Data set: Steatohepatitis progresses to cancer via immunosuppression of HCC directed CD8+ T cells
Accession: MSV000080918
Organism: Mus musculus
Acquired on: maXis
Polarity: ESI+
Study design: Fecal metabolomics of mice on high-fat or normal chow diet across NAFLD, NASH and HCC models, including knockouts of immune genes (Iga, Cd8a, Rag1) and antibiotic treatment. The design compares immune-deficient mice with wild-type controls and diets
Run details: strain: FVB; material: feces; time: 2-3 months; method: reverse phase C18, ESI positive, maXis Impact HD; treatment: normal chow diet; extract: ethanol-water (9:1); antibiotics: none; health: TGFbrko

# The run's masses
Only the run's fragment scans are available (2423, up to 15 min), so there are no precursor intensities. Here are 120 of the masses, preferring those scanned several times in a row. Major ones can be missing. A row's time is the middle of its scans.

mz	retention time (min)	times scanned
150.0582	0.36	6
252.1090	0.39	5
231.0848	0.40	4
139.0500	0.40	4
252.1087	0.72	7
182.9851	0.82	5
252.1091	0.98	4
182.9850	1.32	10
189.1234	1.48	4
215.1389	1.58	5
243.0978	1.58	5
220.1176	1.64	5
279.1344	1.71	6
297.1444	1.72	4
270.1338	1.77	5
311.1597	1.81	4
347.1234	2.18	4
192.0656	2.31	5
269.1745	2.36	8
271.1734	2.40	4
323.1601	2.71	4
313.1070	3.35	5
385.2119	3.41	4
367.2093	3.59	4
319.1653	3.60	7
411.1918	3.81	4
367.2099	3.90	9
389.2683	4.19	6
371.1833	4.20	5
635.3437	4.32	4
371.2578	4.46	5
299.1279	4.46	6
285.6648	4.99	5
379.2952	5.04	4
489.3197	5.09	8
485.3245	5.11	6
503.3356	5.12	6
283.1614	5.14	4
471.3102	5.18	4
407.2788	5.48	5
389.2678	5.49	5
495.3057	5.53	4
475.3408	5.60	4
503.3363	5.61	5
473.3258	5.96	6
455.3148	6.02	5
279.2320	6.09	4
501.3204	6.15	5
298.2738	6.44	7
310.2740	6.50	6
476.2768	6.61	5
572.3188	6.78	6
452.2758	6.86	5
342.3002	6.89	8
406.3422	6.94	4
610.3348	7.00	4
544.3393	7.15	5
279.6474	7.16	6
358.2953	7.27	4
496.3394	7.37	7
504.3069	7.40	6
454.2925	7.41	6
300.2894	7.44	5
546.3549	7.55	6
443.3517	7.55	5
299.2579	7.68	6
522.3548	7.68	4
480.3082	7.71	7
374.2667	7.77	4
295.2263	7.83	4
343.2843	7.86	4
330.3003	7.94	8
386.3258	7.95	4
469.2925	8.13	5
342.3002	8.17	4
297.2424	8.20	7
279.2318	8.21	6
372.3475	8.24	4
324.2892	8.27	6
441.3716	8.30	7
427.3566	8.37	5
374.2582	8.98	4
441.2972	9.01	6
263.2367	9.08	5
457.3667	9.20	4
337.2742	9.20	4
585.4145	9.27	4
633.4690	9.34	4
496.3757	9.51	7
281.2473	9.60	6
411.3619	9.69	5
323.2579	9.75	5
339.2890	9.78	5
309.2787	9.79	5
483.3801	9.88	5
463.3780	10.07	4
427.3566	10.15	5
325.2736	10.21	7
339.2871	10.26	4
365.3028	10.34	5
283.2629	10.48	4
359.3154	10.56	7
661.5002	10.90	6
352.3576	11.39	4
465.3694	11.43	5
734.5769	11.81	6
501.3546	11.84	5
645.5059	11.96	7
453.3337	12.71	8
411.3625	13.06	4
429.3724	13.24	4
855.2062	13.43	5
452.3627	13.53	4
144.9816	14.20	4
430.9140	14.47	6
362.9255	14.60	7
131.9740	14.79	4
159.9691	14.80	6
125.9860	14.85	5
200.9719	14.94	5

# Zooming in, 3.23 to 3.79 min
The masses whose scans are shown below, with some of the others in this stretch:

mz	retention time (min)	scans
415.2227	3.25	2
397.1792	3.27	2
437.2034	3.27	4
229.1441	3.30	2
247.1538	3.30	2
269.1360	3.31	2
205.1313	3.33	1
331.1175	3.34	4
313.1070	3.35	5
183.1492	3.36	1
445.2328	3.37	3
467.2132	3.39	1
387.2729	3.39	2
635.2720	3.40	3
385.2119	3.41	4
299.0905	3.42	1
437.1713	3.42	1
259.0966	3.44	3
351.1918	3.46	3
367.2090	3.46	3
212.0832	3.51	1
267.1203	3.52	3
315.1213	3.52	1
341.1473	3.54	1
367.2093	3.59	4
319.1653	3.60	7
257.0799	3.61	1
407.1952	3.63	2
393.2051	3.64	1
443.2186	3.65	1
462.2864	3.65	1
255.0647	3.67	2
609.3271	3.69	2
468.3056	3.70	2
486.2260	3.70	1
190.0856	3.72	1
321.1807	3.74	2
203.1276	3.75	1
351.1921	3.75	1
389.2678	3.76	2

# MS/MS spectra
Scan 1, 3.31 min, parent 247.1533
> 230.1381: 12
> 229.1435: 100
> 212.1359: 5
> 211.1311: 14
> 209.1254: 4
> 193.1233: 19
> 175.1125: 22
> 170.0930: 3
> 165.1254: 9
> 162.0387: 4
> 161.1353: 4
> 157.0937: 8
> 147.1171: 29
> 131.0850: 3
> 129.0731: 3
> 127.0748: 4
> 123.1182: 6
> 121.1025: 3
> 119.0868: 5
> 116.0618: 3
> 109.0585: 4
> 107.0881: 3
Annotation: The ion is C12H23O5+. Another ion of the same compound would help confirm this. Confidence 0.94.
Assigned peaks:
- m/z 229.1435 C12H21O4+ (H2O lost)
- m/z 147.1171 C11H15+

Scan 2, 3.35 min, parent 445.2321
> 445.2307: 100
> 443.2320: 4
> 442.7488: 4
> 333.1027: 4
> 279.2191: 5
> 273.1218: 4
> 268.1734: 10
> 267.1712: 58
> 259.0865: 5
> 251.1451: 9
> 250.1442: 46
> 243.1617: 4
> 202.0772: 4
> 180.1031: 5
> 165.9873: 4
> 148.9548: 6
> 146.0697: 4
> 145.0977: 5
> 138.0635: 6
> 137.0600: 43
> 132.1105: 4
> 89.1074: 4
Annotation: C24H33N2O6+; most likely C24H32N2O6 as [M+H]+. No structure assigned.

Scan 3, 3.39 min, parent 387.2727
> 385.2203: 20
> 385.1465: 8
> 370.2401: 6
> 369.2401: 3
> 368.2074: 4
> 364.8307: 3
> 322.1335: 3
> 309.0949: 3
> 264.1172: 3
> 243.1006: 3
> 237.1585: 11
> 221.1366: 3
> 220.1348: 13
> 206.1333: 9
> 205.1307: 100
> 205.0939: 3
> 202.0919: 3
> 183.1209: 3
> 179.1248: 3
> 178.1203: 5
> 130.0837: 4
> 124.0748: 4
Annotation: The ion is C20H36N4NaO2+. A better scan would help confirm this. Confidence 0.96.
Assigned peaks:
- m/z 237.1585 C13H21N2O2+ (C7H15N2Na lost)
- m/z 205.1307 C10H18N2NaO+ (C10H18N2O lost)
- m/z 178.1203 C9H17NNaO+

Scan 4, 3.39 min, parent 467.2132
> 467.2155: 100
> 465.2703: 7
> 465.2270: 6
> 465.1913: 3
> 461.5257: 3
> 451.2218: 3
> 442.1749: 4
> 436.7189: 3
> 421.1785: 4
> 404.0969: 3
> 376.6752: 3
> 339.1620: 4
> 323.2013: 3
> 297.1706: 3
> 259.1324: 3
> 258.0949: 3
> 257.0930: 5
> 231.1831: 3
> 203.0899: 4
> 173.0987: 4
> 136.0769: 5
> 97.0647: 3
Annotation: Appears at about the same time as scan 2, and the two masses fit one molecule, C24H32N2O6, as [M+H]+ there and [M+Na]+ here. The ion is then C24H32N2NaO6+.

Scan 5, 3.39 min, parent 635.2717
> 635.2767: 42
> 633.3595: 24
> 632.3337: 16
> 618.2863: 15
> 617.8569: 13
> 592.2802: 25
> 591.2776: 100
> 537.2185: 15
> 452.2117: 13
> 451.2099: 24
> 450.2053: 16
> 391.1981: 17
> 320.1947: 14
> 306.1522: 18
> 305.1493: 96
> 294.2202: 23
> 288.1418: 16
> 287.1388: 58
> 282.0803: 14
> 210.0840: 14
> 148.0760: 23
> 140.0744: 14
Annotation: C33H39N4O9+; most likely C33H38N4O9 as [M+H]+. No structure assigned. Confidence 0.86. Likely class: Tetrapyrroles and derivatives. A better scan would help confirm this.
Possible structures for C33H38N4O9 [M+H]+ (probability):
- 0.10 CCC1=C(C(=O)O)C(=CC2=NC(=Cc3[nH]c(CC4NC(=O)C(C)=C4C(C)O)c(C)c3CCC(=O)O)C(CCC(=O)O)=C2C)NC1=O (in silico)
- 0.90 other
Assigned peaks:
- m/z 635.2767 C33H39N4O9+ precursor
- m/z 591.2776 C32H39N4O7+ (CO2 lost)
- m/z 452.2117 C32H26N3+
- m/z 450.2053 C30H28NO3+ (C3H11N3O6 lost)
- m/z 320.1947 C17H26N3O3+
- m/z 305.1493 C16H21N2O4+
- m/z 294.2202 C21H28N+
- m/z 287.1388 C16H19N2O3+
- m/z 148.0760 C9H10NO+

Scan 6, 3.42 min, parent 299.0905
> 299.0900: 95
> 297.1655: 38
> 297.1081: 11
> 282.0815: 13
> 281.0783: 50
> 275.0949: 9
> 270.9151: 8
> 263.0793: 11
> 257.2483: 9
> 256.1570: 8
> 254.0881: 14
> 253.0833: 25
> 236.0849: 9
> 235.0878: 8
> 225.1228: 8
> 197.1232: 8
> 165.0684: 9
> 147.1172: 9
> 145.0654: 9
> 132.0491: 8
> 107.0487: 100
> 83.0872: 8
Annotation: Tentative composition C17H15O5+.

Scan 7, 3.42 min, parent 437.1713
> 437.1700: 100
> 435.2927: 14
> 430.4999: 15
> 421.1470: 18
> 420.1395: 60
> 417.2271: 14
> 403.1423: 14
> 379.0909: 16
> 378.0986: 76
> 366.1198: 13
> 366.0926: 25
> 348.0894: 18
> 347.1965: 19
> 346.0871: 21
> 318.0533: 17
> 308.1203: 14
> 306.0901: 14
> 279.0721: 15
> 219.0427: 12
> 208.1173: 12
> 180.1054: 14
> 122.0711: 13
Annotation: Mass differences fit C3H9N to 378.0986. Fragments with one fitting formula: 122.0711 C6H8N3+.

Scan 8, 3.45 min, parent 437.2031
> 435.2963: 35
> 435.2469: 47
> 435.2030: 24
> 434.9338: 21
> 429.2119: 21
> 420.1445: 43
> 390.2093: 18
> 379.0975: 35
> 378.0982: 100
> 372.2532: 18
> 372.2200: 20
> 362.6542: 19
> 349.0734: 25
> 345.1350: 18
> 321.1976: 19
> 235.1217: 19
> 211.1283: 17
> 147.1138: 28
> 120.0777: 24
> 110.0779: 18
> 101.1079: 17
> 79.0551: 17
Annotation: Fragments with one fitting formula: 101.1079 C5H13N2+.

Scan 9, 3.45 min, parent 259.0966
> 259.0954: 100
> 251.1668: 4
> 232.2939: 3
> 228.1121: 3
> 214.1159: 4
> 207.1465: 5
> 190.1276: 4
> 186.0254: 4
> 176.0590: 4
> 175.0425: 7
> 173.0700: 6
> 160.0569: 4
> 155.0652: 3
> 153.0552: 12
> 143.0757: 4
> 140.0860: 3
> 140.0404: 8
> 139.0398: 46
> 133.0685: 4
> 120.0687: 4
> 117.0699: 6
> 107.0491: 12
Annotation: Tentative composition C15H15O4+. A better scan would help confirm this.

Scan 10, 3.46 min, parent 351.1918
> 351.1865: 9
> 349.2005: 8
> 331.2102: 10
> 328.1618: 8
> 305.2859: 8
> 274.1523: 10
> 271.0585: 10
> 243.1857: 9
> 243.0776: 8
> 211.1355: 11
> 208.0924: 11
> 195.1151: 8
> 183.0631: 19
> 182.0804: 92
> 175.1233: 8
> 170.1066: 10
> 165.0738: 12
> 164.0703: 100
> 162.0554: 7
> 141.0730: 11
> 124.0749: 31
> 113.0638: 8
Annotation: Tentative composition C18H27N2O5+. Confidence 0.69.
Assigned peaks:
- m/z 243.1857 C16H23N2+ (C2H4O5 lost)
- m/z 211.1355 C15H17N+•
- m/z 182.0804 C9H12NO3+ (C9H15NO2 lost)
- m/z 175.1233 C11H15N2+ (C7H12O5 lost)
- m/z 164.0703 C9H10NO2+ (C9H17NO3 lost)
- m/z 162.0554 C9H8NO2+ (C9H19NO3 lost)
- m/z 124.0749 C7H10NO+

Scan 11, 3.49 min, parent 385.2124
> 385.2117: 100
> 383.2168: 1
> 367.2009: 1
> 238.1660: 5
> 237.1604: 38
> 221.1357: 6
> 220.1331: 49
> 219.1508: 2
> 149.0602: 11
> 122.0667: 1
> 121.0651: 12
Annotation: The ion is C22H29N2O4+. Confidence 0.99.
Assigned peaks:
- m/z 385.2117 C22H29N2O4+ precursor
- m/z 237.1604 C13H21N2O2+ (C9H8O2 lost)
- m/z 220.1331 C13H18NO2+ (C9H11NO2 lost)
- m/z 149.0602 C9H9O2+
- m/z 121.0651 C8H9O+

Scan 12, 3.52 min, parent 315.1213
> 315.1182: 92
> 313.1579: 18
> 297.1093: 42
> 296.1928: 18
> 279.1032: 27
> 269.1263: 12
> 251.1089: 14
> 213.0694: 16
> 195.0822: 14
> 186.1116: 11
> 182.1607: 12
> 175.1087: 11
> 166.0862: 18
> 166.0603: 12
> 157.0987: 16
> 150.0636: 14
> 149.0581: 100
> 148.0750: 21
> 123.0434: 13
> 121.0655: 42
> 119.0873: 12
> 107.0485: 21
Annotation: Mass differences fit H2O to 297.1093.

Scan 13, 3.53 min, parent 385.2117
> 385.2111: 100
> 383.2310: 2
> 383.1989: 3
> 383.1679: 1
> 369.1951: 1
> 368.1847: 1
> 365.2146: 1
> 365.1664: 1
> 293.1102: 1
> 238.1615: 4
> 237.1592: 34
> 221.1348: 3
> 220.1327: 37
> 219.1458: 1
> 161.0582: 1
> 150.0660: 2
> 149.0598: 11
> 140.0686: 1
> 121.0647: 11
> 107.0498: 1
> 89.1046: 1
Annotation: The ion is C22H29N2O4+. Confidence 0.99.
Assigned peaks:
- m/z 385.2111 C22H29N2O4+ precursor
- m/z 237.1592 C13H21N2O2+ (C9H8O2 lost)
- m/z 220.1327 C13H18NO2+ (C9H11NO2 lost)
- m/z 149.0598 C9H9O2+
- m/z 121.0647 C8H9O+

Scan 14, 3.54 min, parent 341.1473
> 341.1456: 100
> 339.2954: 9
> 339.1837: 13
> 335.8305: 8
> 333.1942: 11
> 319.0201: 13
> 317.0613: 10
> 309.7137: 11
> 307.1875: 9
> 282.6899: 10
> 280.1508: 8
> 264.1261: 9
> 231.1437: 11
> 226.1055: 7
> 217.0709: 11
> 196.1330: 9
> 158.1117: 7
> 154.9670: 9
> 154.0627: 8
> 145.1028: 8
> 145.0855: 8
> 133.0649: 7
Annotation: The ion is C17H22N2NaO4+. Another ion of the same compound would help confirm this.

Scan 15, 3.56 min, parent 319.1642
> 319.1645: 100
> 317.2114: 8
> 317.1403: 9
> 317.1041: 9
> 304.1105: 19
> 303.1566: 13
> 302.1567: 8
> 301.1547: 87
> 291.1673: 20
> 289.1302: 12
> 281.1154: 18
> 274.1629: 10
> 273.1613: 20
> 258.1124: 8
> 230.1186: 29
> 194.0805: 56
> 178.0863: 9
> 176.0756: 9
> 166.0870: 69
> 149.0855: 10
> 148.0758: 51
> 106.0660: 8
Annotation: Tentative composition C17H23N2O4+.

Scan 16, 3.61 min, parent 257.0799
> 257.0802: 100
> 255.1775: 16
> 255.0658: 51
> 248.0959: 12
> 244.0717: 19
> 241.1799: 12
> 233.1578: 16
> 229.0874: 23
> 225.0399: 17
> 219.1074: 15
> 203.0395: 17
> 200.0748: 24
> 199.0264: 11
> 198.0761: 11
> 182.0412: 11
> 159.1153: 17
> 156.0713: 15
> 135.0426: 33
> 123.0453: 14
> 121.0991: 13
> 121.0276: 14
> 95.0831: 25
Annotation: The ion is C15H13O4+. A better scan would help confirm this.

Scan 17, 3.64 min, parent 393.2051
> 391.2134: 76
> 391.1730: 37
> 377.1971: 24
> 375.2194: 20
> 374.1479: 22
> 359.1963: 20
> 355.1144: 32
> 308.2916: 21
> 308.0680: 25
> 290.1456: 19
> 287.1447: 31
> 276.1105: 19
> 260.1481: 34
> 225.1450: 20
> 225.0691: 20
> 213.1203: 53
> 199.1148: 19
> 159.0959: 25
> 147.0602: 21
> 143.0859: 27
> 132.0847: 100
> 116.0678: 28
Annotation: Fragments with one fitting formula: 143.0859 C11H11+.

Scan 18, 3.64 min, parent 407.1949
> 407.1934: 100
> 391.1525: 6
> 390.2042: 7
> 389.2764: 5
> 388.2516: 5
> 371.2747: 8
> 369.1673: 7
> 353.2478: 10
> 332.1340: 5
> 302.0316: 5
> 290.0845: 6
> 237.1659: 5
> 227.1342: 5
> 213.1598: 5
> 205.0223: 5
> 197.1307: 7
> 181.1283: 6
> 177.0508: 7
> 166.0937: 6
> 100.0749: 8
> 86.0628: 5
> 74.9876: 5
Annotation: Tentative composition C22H28N2NaO4+. Another ion of the same compound would help confirm this.

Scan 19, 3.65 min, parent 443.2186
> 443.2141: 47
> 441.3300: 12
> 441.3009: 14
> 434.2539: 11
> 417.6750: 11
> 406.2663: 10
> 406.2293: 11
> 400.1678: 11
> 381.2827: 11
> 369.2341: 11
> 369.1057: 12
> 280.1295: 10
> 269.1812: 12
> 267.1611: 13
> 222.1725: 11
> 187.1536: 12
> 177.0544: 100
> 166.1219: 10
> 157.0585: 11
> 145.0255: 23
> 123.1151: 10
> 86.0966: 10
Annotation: The ion is C24H31N2O6+. A better scan would help confirm this.

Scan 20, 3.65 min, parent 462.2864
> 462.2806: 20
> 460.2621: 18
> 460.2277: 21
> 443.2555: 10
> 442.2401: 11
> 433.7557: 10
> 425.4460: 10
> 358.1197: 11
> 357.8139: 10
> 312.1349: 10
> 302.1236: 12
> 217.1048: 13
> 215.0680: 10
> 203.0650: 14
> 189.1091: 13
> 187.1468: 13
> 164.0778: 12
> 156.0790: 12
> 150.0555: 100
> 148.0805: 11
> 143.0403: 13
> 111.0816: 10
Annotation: Tentative composition C27H36N5O2+. Some main peaks are unassigned, so the spectrum may be mixed.

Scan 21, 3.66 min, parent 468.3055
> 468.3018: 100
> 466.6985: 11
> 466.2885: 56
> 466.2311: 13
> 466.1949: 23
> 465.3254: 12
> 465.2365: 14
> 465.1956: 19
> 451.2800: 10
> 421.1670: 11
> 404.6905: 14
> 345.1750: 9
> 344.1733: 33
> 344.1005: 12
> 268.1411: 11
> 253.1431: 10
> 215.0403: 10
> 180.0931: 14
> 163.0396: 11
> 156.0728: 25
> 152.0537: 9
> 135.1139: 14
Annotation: Mass differences fit NH3 to 451.2800.

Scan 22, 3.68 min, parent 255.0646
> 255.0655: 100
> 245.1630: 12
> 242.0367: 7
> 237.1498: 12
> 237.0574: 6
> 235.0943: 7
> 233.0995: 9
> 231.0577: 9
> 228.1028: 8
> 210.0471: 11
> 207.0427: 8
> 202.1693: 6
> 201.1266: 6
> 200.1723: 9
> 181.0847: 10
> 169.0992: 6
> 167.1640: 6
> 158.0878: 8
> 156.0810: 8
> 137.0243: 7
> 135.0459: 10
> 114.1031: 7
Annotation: Tentative composition C15H11O4+. A better scan would help confirm this.

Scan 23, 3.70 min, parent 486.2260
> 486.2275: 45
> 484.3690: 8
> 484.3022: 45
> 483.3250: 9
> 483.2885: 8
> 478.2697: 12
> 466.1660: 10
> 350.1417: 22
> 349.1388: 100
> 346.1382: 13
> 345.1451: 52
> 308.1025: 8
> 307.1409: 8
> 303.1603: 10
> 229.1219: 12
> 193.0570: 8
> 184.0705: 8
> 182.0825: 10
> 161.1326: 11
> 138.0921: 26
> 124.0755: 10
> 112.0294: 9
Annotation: Fragments with one fitting formula: 161.1326 C12H17+, 124.0755 C7H10NO+.

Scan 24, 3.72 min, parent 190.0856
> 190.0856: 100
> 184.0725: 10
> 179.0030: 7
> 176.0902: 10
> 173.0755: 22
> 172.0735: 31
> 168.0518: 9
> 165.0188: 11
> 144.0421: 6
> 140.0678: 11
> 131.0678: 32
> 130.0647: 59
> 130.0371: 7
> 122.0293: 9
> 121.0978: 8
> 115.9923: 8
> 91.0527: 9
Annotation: C11H12NO2+; most likely C11H11NO2 as [M+H]+. No structure assigned.

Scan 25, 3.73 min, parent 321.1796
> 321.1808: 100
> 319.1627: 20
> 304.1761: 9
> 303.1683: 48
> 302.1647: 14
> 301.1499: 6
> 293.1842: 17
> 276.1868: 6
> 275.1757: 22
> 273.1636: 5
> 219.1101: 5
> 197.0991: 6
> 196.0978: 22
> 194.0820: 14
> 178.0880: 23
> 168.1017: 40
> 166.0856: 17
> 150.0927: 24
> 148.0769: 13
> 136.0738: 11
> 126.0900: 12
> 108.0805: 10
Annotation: Tentative composition C17H25N2O4+. A better scan would help confirm this.

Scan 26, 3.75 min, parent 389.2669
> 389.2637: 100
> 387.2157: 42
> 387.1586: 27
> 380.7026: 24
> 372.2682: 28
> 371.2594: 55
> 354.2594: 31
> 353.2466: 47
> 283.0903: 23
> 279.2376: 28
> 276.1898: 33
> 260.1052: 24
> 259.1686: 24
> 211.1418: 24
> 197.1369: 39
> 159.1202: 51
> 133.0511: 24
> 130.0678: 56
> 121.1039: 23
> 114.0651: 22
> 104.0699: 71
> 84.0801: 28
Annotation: Mass differences fit 2 H2O to 353.2466. Fragments with one fitting formula: 104.0699 C4H10NO2+, 84.0801 C5H10N+.

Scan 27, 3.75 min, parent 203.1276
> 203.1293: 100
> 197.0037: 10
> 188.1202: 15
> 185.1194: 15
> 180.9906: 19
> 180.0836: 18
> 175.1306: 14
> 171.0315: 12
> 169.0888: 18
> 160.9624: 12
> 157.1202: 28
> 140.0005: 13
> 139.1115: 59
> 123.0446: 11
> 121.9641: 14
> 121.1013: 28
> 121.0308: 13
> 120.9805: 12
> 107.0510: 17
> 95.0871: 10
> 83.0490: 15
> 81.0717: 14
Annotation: Mass differences fit CH2O2 + H2O to 139.1115. Fragments with one fitting formula: 139.1115 C9H15O+, 83.0490 C5H7O+.

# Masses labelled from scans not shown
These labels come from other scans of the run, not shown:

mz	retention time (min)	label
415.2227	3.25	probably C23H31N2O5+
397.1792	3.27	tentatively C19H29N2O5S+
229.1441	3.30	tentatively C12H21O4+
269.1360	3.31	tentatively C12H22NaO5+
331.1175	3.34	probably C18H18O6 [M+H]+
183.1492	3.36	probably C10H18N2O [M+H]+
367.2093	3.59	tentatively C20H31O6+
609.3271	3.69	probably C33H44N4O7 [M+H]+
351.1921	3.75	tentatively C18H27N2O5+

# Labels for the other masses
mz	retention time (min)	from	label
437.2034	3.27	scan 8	no label
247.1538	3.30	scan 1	probably C12H23O5+
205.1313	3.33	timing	probably [M+Na]+ of the molecule that gives 183.1492 (C10H18N2O)
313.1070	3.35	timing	probably [M+H-H2O]+ of the molecule that gives 331.1175 (C18H18O6)
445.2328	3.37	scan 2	probably C24H32N2O6 [M+H]+
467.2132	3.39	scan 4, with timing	probably [M+Na]+ of the molecule that gives 445.2328 (C24H32N2O6)
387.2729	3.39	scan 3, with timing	probably [2M+Na]+ of the molecule that gives 183.1492 (C10H18N2O)
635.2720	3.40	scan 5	probably C33H38N4O9 [M+H]+
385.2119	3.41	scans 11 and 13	C22H29N2O4+
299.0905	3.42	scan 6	tentatively C17H15O5+
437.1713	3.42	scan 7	no label
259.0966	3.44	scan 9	tentatively C15H15O4+
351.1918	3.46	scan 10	tentatively C18H27N2O5+
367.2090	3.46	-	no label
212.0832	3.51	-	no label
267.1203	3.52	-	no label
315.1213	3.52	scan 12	no label
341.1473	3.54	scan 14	probably C17H22N2NaO4+
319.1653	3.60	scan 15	tentatively C17H23N2O4+
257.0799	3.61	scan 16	probably C15H13O4+
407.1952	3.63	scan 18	tentatively C22H28N2NaO4+
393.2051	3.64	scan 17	no label
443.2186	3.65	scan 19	probably C24H31N2O6+
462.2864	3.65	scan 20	tentatively C27H36N5O2+ (the spectrum may be mixed)
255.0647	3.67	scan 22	tentatively C15H11O4+
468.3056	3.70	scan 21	no label
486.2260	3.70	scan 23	no label
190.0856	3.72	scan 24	probably C11H11NO2 [M+H]+
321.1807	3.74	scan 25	tentatively C17H25N2O4+
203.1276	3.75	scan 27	no label
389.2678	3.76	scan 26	no label

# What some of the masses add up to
- At 3.34 min, 2 masses probably come from one molecule, C18H18O6: 331.1175 [M+H]+ and 313.1070 [M+H-H2O]+.
- At 3.36 min, 3 masses probably come from one molecule, C10H18N2O: 183.1492 [M+H]+, 205.1313 [M+Na]+ and 387.2729 [2M+Na]+.
- At 3.37 min, 2 masses probably come from one molecule, C24H32N2O6: 445.2328 [M+H]+ and 467.2132 [M+Na]+.